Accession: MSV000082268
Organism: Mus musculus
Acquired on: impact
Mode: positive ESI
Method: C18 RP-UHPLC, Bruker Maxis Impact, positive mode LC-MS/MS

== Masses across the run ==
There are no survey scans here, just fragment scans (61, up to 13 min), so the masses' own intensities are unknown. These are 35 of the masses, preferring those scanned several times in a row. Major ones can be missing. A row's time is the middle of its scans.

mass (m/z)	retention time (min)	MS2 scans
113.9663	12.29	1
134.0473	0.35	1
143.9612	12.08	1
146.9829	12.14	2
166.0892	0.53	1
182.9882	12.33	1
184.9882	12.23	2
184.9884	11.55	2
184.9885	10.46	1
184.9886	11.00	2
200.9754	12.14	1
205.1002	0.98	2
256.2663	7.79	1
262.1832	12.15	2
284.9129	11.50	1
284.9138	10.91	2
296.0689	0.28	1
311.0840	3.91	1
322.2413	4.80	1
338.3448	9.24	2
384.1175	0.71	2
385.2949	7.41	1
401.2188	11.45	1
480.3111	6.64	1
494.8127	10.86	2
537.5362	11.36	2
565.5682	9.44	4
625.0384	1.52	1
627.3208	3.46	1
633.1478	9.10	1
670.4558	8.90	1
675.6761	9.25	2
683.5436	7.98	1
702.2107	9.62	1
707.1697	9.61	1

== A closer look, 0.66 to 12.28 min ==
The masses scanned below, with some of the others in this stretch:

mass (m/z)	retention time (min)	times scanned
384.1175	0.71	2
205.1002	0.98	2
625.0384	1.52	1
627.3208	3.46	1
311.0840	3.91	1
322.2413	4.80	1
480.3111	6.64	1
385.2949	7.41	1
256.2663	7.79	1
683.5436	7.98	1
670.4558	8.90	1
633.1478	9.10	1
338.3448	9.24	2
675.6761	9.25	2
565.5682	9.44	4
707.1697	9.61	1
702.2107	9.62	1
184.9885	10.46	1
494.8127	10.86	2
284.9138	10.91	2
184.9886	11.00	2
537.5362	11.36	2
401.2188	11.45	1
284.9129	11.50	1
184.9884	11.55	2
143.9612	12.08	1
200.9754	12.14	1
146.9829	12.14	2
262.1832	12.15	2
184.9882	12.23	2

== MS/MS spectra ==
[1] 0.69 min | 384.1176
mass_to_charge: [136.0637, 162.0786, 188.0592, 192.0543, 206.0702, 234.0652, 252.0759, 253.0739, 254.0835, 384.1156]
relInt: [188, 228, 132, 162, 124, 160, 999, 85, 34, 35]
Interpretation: Tentative composition C14H18N5O8+. This scan alone may not settle the call.

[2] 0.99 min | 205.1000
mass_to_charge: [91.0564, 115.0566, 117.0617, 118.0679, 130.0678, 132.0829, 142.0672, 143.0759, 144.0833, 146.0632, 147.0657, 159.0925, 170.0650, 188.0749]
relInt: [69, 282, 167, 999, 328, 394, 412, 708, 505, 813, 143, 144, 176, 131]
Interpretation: Ion C11H13N2O2+, likely [M+H]+ of C11H12N2O2; structure open. Much of the strong signal is not assigned to this ion.

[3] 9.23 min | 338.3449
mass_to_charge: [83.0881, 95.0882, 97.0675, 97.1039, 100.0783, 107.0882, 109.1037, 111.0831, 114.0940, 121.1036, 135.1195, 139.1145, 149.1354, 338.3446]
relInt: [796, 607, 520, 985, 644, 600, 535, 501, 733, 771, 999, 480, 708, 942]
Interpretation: No confident match or formula.

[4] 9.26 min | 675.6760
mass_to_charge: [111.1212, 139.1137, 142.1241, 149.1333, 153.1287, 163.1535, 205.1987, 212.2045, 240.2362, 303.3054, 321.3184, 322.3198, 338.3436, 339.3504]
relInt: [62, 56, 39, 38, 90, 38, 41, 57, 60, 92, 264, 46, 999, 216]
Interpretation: Composition C44H87N2O2+; not identified further. This scan alone may not settle the call. Estimated probability 0.95.
Peak assignments: m/z 338.3436 C22H44NO+; m/z 303.3054 C22H39+

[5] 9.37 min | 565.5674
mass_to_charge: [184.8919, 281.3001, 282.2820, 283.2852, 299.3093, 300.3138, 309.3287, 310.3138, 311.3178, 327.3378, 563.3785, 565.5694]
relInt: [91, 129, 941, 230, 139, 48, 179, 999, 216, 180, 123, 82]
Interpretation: Tentative composition C36H73N2O2+. The call may need more than this one scan. Much of the strong signal is not assigned to this ion.

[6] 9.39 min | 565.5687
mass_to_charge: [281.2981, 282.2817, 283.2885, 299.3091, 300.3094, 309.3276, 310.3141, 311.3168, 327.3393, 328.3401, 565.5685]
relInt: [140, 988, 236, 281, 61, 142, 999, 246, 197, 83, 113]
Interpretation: Tentative composition C36H73N2O2+. The call may need more than this one scan.

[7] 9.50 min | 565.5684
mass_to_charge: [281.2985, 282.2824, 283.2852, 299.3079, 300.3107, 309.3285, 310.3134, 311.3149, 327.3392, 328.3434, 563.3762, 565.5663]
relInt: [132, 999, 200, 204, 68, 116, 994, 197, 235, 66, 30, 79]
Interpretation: Tentative composition C36H73N2O2+. The call may need more than this one scan.

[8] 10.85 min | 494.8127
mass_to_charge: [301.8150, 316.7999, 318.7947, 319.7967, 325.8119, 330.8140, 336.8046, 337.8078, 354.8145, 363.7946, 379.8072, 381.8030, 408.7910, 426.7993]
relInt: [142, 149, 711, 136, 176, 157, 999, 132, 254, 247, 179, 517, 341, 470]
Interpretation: Reads as inorganic or metal-containing ion. Estimated probability 0.80.

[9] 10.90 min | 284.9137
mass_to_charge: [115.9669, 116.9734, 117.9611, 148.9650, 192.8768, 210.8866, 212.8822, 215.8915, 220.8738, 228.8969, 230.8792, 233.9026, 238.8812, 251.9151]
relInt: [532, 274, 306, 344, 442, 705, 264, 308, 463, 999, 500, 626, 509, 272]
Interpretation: Reads as inorganic or metal-containing ion. Estimated probability 0.80.

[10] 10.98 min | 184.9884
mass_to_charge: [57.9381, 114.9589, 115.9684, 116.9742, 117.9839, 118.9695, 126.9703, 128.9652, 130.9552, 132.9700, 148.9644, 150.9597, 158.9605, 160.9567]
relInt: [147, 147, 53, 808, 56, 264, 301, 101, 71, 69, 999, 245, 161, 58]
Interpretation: Reads as inorganic or metal-containing ion. Estimated probability 0.80.

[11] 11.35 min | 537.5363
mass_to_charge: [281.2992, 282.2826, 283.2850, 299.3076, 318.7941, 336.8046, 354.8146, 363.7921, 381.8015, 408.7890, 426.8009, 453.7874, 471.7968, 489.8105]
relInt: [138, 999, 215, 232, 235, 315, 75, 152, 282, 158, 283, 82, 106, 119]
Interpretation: Composition C34H69N2O2+; not identified further. This scan alone may not settle the call. Much of the strong signal is not assigned to this ion.

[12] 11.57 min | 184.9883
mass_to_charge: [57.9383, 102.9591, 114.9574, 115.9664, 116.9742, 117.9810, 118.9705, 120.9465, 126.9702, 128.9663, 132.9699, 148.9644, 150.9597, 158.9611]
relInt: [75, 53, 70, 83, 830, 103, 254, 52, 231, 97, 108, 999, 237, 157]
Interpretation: Reads as inorganic or metal-containing ion. Estimated probability 0.80.

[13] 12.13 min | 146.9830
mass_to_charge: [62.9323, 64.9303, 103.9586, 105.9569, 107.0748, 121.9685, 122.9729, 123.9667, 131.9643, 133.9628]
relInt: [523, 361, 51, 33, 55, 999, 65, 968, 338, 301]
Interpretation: Reads as inorganic or metal-containing ion. Estimated probability 0.80.

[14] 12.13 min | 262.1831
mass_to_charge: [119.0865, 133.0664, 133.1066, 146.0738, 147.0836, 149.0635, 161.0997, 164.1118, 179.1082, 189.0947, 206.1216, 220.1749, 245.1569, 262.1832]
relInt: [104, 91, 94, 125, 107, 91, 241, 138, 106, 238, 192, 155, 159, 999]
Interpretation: Precursor loses NH3 to 245.1569. Candidate ion formulas, none certain: C13H28NO2S+, score 0.63. Top candidate: [M+H]+ of C13H27NO2S. If C13H28NO2S+: assigned product ions: 245.1569 C13H25O2S+, 206.1216 C9H20NO2S+, 189.0947 C9H17O2S+, 161.0997 C8H17OS+, 149.0635 C6H13O2S+, 147.0836 C7H15OS+, 119.0865 C9H11+.

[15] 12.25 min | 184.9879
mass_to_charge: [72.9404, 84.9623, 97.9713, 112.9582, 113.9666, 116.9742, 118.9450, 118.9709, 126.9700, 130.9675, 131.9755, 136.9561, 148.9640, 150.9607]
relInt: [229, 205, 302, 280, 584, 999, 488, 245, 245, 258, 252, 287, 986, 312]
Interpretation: Reads as inorganic or metal-containing ion. Estimated probability 0.80.

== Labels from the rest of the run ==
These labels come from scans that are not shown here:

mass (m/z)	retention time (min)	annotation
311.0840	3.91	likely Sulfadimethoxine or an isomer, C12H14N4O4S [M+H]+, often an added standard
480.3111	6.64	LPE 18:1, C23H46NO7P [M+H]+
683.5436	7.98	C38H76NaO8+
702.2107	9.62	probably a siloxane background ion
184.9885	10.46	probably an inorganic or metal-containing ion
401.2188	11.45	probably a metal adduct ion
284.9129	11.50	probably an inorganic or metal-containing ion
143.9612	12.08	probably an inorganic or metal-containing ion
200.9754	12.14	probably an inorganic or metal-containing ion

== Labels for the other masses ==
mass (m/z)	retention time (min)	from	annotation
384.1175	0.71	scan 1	tentatively C14H18N5O8+
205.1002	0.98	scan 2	probably C11H12N2O2 [M+H]+ (the spectrum may be mixed)
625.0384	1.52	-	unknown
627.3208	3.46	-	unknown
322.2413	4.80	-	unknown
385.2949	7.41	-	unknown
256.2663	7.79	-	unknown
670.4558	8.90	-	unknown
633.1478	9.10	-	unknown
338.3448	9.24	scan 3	unknown
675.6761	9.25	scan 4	probably C44H87N2O2+
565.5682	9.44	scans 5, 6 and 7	tentatively C36H73N2O2+ (the spectrum may be mixed)
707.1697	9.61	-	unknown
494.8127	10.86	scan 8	probably an inorganic or metal-containing ion
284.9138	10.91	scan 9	probably an inorganic or metal-containing ion
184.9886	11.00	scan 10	probably an inorganic or metal-containing ion
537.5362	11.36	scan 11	probably C34H69N2O2+ (the spectrum may be mixed)
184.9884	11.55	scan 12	probably an inorganic or metal-containing ion
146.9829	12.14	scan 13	probably an inorganic or metal-containing ion
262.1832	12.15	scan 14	unknown
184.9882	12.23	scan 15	probably an inorganic or metal-containing ion